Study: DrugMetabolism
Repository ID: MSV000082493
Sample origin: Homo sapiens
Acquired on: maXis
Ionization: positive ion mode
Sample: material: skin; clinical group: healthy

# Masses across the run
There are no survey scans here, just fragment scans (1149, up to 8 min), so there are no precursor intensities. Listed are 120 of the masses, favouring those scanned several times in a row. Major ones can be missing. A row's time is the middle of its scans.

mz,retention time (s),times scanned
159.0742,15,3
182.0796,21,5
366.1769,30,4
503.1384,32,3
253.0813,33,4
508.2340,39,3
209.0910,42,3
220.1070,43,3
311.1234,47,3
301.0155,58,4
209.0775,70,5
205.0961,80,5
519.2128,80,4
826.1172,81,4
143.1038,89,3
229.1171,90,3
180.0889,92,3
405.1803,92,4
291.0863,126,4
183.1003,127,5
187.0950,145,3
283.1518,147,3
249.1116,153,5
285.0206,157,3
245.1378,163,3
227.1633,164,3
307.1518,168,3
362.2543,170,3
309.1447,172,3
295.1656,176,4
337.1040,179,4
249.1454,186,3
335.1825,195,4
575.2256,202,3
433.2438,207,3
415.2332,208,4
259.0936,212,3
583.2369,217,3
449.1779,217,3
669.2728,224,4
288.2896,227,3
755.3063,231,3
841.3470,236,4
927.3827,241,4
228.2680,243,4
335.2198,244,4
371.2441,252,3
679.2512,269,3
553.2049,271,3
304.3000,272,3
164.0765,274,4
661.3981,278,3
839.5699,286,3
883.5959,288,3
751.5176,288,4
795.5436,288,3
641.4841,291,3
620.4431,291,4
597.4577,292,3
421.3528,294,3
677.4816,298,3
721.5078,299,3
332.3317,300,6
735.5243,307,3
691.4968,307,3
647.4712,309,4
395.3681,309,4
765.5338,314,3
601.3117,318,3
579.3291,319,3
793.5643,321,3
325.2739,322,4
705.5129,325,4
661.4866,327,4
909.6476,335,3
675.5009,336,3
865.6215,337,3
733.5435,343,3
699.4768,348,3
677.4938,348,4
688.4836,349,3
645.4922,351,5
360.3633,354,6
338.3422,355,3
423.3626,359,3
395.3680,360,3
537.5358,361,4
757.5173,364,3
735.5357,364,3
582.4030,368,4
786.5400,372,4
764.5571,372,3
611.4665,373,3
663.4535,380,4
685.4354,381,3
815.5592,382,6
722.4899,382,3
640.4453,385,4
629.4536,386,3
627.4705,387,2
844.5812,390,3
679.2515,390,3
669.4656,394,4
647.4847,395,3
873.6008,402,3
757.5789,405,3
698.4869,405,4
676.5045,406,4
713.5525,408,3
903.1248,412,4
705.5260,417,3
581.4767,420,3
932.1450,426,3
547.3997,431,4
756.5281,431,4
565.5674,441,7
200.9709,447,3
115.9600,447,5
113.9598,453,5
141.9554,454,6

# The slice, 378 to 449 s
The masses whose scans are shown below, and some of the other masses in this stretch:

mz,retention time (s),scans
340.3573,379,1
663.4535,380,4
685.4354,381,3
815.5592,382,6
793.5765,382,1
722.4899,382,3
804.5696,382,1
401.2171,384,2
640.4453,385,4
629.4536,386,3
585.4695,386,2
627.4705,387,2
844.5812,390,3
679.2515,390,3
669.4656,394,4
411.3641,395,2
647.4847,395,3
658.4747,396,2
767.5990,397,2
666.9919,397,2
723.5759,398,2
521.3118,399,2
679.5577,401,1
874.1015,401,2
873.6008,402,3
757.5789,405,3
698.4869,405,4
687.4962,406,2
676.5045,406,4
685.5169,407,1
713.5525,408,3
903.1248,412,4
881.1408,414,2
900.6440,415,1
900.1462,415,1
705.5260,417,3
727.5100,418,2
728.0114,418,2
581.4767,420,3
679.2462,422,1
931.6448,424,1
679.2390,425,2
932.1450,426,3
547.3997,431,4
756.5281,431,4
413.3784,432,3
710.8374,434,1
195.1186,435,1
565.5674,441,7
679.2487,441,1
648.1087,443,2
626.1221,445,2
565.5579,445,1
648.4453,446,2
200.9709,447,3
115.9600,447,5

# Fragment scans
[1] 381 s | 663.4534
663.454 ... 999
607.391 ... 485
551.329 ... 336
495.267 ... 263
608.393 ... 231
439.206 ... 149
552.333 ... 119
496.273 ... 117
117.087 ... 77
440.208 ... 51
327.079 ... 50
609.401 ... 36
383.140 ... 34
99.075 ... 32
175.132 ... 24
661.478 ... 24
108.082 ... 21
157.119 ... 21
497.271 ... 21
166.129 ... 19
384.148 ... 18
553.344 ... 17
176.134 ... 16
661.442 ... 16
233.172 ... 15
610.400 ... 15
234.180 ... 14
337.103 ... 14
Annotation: Neutral formula C42H63O4P ([M+H]+); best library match Tris(2,4-di-tert-butylphenyl)phosphate, SMILES CC(C)(C)c1ccc(OP(=O)(Oc2ccc(C(C)(C)C)cc2C(C)(C)C)Oc2ccc(C(C)(C)C)cc2C(C)(C)C)c(C(C)(C)C)c1. Class: Organic acids and derivatives > Organic phosphoric acids and derivatives.
Annotated peaks:
663.454 precursor
609.401 C38H58O4P+ loss of C4H6
607.391 C38H56O4P+ loss of C4H8
551.329 C34H48O4P+
495.267 C30H40O4P+
439.206 C26H32O4P+
383.140 C22H24O4P+

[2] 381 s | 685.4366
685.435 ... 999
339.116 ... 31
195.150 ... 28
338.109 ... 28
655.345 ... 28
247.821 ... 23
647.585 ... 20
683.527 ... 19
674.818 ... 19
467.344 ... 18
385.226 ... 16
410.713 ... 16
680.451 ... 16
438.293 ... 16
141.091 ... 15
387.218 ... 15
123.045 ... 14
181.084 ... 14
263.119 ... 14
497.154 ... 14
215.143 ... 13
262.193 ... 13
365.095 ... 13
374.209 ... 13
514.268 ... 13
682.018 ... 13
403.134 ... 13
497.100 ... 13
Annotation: Comes out with scan 1, and the two masses fit one molecule, C42H63O4P, as [M+H]+ there and [M+Na]+ here. The ion is then C42H63NaO4P+.

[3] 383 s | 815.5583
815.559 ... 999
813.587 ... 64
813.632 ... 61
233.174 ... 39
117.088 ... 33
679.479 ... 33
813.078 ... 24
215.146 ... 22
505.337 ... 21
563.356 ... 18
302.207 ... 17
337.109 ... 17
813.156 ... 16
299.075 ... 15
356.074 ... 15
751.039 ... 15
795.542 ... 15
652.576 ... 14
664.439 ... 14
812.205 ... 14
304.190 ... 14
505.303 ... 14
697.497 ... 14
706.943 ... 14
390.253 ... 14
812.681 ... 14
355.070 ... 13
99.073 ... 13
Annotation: Best ion formula, uncertain: C46H81NaO8P+. This ion alone may not settle the call.

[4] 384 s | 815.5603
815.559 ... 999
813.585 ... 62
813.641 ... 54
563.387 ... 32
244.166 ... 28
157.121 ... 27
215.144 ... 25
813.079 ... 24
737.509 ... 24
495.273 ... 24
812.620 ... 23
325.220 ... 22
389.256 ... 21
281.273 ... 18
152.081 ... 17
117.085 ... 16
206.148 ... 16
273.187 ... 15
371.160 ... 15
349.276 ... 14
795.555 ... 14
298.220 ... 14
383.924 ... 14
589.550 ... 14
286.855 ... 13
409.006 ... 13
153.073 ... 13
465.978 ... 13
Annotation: Best ion formula, uncertain: C46H81NaO8P+. This ion alone may not settle the call.

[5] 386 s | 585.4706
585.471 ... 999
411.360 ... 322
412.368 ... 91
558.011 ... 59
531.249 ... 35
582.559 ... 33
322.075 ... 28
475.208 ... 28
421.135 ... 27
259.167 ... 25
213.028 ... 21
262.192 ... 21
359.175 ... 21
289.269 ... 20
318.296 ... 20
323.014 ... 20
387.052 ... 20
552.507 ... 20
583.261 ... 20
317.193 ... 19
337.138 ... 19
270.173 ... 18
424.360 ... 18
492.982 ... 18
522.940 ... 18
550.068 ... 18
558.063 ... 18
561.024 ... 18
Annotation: Ion formula C32H66NaO7+; adduct and structure open. This ion alone may not settle the call.

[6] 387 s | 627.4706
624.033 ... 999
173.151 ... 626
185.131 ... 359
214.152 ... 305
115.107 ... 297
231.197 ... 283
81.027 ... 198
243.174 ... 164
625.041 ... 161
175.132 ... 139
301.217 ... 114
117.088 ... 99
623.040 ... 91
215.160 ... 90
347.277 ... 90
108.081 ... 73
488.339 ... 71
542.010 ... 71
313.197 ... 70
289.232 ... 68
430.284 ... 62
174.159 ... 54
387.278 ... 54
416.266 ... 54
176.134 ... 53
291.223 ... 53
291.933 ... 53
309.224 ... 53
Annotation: Small ions: 174.159 C8H20N3O+, 108.081 C7H10N+. Formula: undetermined. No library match.

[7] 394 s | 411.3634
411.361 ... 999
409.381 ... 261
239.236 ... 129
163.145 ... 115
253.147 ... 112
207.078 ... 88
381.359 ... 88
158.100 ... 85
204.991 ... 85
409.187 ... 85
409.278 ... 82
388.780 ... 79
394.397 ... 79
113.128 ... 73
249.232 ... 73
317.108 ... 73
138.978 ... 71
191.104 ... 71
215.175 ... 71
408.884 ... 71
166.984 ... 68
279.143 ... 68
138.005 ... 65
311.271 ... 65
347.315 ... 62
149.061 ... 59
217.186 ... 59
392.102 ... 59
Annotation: Best ion formula, uncertain: C29H47O+. A better scan would help confirm this.

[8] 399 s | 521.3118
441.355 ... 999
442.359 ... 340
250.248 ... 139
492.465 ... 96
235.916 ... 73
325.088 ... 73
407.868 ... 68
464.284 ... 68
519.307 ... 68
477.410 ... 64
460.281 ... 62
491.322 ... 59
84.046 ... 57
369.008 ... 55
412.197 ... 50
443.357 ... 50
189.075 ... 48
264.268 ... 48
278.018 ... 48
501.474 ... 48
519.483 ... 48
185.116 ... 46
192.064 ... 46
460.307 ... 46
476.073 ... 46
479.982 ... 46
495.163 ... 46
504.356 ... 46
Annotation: Precursor loses SO3 to 441.355. Small ions: 84.046 C4H6NO+. Formula: undetermined. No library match.

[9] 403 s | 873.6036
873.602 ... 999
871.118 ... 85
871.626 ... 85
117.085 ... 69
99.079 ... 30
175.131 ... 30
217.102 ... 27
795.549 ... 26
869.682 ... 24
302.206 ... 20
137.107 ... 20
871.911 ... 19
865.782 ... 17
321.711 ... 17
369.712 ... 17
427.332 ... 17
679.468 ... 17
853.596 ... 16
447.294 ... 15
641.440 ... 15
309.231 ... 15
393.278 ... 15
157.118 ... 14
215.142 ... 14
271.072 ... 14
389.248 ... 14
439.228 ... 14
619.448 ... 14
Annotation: Precursor loses HF to 853.596, C6H6 to 795.549. Small ions: 137.107 C8H13N2+. Formula: undetermined. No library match.

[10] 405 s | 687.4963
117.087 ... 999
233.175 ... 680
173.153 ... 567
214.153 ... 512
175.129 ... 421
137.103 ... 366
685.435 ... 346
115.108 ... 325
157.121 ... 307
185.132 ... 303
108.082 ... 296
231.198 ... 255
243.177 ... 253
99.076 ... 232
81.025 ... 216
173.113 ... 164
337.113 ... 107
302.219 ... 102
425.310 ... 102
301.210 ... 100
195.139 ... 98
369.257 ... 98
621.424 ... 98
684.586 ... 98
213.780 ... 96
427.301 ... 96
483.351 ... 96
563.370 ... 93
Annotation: Small ions: 108.082 C7H10N+. Formula: undetermined. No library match.

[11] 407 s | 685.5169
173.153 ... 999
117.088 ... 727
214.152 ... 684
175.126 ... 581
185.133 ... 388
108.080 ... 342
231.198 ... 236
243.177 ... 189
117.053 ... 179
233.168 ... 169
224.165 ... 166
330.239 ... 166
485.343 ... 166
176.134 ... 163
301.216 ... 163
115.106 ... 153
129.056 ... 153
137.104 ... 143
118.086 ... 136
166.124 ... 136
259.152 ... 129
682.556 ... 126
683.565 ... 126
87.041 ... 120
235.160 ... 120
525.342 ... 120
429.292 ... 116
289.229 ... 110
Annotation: Small ions: 118.086 C5H12NO2+, 117.053 C5H9O3+. Formula: undetermined. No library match.

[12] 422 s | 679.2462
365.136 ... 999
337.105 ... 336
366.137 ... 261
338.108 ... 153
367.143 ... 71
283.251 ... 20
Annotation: Formula: undetermined. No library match.

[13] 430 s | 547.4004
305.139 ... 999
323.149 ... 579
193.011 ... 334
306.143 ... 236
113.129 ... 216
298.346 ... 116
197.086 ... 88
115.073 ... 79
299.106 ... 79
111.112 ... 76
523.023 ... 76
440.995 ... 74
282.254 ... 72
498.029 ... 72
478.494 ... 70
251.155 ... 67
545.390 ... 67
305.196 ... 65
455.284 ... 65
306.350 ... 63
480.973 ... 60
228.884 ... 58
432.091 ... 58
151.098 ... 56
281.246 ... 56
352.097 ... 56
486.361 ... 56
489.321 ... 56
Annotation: Likely formula C33H54O6 ([M+H]+, ion C33H55O6+). (p = 0.82). Likely class: Benzene and substituted derivatives.
Annotated peaks:
489.321 C29H45O6+ loss of C4H10
323.149 C17H23O6+
305.196 C15H29O6+
305.139 C17H21O5+
281.246 C18H33O2+
193.011 C9H5O5+
115.073 C6H11O2+
Structure candidates for C33H54O6 [M+H]+, most likely first:
Tris(2-ethylhexyl)trimellitate, CCCCC(CC)COC(=O)c1ccc(C(=O)OCC(CC)CCCC)c(C(=O)OCC(CC)CCCC)c1 (34%)
trioctyl benzene-1,2,4-tricarboxylate, CCCCCCCCOC(=O)c1ccc(C(=O)OCCCCCCCC)c(C(=O)OCCCCCCCC)c1 (17%)
trioctan-2-yl benzene-1,2,4-tricarboxylate, CCCCCCC(C)OC(=O)c1ccc(C(=O)OC(C)CCCCCC)c(C(=O)OC(C)CCCCCC)c1 (4%)
tris(2-methylheptyl) benzene-1,2,4-tricarboxylate, CCCCCC(C)COC(=O)c1ccc(C(=O)OCC(C)CCCCC)c(C(=O)OCC(C)CCCCC)c1 (4%)
something else (41%)

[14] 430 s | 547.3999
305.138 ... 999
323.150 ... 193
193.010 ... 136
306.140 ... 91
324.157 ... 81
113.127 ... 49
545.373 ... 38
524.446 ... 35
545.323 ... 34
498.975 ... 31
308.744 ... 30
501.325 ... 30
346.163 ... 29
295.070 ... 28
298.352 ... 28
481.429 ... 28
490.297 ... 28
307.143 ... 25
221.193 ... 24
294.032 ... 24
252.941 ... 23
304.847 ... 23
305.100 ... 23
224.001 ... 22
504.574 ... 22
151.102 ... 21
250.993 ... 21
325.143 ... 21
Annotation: [M+H]+ of C33H54O6; a weak lead is Tris(2-ethylhexyl)trimellitate, CCCCC(CC)COC(=O)c1ccc(C(=O)OCC(CC)CCCC)c(C(=O)OCC(CC)CCCC)c1 or something close to it. A better scan would help confirm this. (p = 0.52).
Annotated peaks:
323.150 C17H23O6+
305.138 C17H21O5+
193.010 C9H5O5+
Structure candidates for C33H54O6 [M+H]+, most likely first:
Tris(2-ethylhexyl)trimellitate, CCCCC(CC)COC(=O)c1ccc(C(=O)OCC(CC)CCCC)c(C(=O)OCC(CC)CCCC)c1 (41%)
trioctyl benzene-1,2,4-tricarboxylate, CCCCCCCCOC(=O)c1ccc(C(=O)OCCCCCCCC)c(C(=O)OCCCCCCCC)c1 (19%)
tris(2-methylheptyl) benzene-1,2,4-tricarboxylate, CCCCCC(C)COC(=O)c1ccc(C(=O)OCC(C)CCCCC)c(C(=O)OCC(C)CCCCC)c1 (6%)
trioctan-2-yl benzene-1,2,4-tricarboxylate, CCCCCCC(C)OC(=O)c1ccc(C(=O)OC(C)CCCCCC)c(C(=O)OC(C)CCCCCC)c1 (3%)
something else (31%)

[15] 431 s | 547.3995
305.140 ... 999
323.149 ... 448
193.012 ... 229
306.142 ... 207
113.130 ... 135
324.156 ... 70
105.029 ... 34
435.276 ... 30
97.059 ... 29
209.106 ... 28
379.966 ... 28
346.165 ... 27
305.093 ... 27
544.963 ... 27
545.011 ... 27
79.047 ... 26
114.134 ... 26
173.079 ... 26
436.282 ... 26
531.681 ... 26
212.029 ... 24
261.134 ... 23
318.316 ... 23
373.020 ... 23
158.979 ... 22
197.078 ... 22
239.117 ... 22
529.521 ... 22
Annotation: Likely formula C33H54O6 ([M+H]+, ion C33H55O6+). (p = 0.94). Likely class: Benzene and substituted derivatives.
Annotated peaks:
323.149 C17H23O6+
305.140 C17H21O5+
193.012 C9H5O5+

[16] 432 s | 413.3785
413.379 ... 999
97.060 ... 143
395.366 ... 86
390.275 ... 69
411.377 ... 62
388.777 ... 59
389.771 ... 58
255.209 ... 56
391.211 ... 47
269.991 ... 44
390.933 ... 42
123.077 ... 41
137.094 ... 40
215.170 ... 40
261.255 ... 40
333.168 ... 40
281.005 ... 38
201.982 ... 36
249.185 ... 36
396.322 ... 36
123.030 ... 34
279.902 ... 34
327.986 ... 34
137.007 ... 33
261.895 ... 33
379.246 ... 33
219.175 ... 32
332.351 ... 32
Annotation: Best ion formula, uncertain: C29H49O+. A better scan would help confirm this.

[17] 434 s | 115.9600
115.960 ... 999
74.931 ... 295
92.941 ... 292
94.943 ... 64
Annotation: Likely inorganic or metal-containing ion. A better scan would help confirm this. (p = 0.78)

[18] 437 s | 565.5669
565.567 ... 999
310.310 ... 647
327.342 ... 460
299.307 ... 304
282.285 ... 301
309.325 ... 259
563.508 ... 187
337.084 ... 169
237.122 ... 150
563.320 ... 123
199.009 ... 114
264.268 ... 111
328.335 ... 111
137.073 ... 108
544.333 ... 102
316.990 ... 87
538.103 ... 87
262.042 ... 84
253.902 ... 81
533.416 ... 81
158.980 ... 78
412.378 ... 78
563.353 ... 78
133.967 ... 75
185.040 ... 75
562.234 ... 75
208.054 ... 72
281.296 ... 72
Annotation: Best ion formula, uncertain: C36H73N2O2+.

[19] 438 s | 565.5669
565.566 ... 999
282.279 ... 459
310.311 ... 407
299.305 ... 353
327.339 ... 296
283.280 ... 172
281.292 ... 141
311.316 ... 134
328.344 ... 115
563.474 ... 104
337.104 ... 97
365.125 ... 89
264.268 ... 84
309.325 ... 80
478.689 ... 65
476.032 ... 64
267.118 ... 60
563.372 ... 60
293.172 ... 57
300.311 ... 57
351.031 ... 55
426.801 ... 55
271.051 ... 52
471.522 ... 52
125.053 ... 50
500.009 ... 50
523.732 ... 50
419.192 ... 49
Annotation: Best ion formula, uncertain: C36H73N2O2+. (p = 0.57).
Annotated peaks:
565.566 precursor
327.339 C20H43N2O+
310.311 C20H40NO+
309.325 C20H41N2+
299.305 C18H39N2O+
282.279 C18H36NO+
281.292 C18H37N2+
264.268 C18H34N+
Structure candidates for C36H72N2O2 [M+H]+, most likely first:
N-[2-(hexadecanoylamino)ethyl]octadecanamide, CCCCCCCCCCCCCCCCCC(=O)NCCNC(=O)CCCCCCCCCCCCCCC (39%)
N-[4-(hexadecanoylamino)butyl]hexadecanamide, CCCCCCCCCCCCCCCC(=O)NCCCCNC(=O)CCCCCCCCCCCCCCC (5%)
something else (56%)

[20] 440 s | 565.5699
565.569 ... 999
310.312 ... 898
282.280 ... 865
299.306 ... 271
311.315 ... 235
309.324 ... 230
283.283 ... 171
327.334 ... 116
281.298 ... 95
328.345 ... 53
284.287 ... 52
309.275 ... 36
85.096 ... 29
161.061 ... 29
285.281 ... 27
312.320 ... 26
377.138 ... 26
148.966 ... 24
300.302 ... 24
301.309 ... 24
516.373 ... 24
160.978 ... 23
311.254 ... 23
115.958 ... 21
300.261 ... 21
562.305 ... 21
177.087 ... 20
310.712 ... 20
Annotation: [M+H]+ of C36H72N2O2; probably N-[2-(hexadecanoylamino)ethyl]octadecanamide, CCCCCCCCCCCCCCCCCC(=O)NCCNC(=O)CCCCCCCCCCCCCCC or a near isomer. (p = 0.72).
Annotated peaks:
565.569 precursor
327.334 C20H43N2O+
310.312 C20H40NO+
309.324 C20H41N2+
309.275 C20H37O2+
299.306 C18H39N2O+
282.280 C18H36NO+

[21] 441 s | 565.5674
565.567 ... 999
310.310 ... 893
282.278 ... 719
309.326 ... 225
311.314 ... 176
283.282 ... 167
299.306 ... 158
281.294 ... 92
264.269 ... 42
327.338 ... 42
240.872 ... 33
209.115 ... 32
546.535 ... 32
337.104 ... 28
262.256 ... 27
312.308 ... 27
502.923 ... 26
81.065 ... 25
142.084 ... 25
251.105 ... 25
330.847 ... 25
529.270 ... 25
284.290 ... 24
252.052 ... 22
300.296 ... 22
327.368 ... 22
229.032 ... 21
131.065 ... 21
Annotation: [M+H]+ of C36H72N2O2; probably N-[2-(hexadecanoylamino)ethyl]octadecanamide, CCCCCCCCCCCCCCCCCC(=O)NCCNC(=O)CCCCCCCCCCCCCCC or a near isomer. (p = 0.71).
Annotated peaks:
565.567 precursor
327.338 C20H43N2O+
310.310 C20H40NO+
309.326 C20H41N2+
299.306 C18H39N2O+
282.278 C18H36NO+
281.294 C18H37N2+
264.269 C18H34N+

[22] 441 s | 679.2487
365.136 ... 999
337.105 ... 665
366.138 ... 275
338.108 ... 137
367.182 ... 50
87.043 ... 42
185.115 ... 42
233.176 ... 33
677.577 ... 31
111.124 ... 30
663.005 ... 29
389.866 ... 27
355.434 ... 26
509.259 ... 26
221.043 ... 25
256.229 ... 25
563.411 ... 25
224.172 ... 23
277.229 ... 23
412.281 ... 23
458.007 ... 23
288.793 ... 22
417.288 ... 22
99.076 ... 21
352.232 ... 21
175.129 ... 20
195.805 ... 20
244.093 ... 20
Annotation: Formula: undetermined. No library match.

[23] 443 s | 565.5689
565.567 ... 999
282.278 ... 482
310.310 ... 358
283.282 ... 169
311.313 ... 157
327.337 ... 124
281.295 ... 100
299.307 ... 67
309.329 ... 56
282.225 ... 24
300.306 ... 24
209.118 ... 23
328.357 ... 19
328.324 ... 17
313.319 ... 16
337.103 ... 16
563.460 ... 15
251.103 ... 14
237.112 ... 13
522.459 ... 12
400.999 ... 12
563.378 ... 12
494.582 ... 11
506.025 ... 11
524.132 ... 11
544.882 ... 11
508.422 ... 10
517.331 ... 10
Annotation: [M+H]+ of C36H72N2O2; probably N-[2-(hexadecanoylamino)ethyl]octadecanamide, CCCCCCCCCCCCCCCCCC(=O)NCCNC(=O)CCCCCCCCCCCCCCC or a near isomer. (p = 0.71).
Annotated peaks:
565.567 precursor
328.357 C21H46NO+
327.337 C20H43N2O+
310.310 C20H40NO+
299.307 C18H39N2O+
282.278 C18H36NO+
281.295 C18H37N2+

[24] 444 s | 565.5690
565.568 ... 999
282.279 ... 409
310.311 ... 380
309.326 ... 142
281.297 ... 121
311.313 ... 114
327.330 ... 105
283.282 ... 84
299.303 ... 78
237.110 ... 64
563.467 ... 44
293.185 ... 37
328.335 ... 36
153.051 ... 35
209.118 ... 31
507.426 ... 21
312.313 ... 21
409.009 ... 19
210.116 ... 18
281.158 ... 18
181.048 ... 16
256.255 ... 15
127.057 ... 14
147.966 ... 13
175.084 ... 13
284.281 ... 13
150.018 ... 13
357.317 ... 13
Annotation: [M+H]+ of C36H72N2O2; probably N-[2-(hexadecanoylamino)ethyl]octadecanamide, CCCCCCCCCCCCCCCCCC(=O)NCCNC(=O)CCCCCCCCCCCCCCC or a near isomer. A better scan would help confirm this. (p = 0.74).
Annotated peaks:
565.568 precursor
310.311 C20H40NO+
309.326 C20H41N2+
299.303 C18H39N2O+
282.279 C18H36NO+

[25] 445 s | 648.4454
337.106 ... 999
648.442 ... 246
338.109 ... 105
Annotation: Candidate ion formulas, none certain: C37H62NO8+, score 0.29. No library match.

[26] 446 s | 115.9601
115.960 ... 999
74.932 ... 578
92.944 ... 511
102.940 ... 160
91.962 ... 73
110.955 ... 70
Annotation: Likely inorganic or metal-containing ion. (p = 0.80)

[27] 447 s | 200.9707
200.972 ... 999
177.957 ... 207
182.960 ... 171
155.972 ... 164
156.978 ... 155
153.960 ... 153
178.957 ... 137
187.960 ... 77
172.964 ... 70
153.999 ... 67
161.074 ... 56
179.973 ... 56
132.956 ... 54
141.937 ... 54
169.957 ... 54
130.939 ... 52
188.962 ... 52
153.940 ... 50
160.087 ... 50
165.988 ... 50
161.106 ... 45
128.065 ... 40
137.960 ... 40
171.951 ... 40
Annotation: Likely inorganic or metal-containing ion. A better scan would help confirm this. (p = 0.76)

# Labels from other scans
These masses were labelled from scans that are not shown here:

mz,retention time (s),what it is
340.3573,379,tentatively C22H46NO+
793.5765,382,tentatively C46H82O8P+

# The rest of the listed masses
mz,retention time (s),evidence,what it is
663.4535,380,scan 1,"putatively Tris(2,4-di-tert-butylphenyl)phosphate, C42H63O4P [M+H]+, usually a lab contaminant"
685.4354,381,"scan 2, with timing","probably [M+Na]+ of the molecule that gives 663.4535 (putatively Tris(2,4-di-tert-butylphenyl)phosphate), usually a lab contaminant"
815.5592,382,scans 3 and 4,tentatively C46H81NaO8P+
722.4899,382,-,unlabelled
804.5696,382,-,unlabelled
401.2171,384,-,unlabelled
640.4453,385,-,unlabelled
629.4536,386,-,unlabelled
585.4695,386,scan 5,probably C32H66NaO7+
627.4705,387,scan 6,unlabelled
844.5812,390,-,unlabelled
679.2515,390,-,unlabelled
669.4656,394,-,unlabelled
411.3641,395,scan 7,tentatively C29H47O+
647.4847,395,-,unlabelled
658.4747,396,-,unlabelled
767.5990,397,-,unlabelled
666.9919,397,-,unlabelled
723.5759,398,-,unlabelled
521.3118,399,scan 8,unlabelled
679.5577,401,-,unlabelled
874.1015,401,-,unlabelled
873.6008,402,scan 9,unlabelled
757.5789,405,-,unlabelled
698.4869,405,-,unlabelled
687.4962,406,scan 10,unlabelled
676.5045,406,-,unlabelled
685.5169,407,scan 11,unlabelled
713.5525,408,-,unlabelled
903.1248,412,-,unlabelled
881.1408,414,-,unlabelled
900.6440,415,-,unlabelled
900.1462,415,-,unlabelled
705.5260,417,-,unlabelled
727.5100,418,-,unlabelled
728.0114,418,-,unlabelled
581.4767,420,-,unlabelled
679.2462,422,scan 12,unlabelled
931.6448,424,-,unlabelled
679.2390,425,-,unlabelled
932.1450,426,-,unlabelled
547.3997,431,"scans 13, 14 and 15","tentatively Tris(2-ethylhexyl)trimellitate or an isomer, C33H54O6 [M+H]+, usually a lab contaminant"
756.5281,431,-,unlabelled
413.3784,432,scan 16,tentatively C29H49O+
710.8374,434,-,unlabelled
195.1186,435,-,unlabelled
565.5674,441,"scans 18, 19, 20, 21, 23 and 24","likely N-[2-(hexadecanoylamino)ethyl]octadecanamide or an isomer, C36H72N2O2 [M+H]+, usually a lab contaminant"
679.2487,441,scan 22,unlabelled
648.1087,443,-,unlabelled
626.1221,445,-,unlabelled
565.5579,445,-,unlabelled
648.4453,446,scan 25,unlabelled
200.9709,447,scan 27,probably an inorganic or metal-containing ion
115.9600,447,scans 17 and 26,probably an inorganic or metal-containing ion

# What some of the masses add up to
- At 380 s, 2 masses probably come from one molecule, putatively Tris(2,4-di-tert-butylphenyl)phosphate (C42H63O4P), usually a lab contaminant: 663.4535 [M+H]+ and 685.4354 [M+Na]+.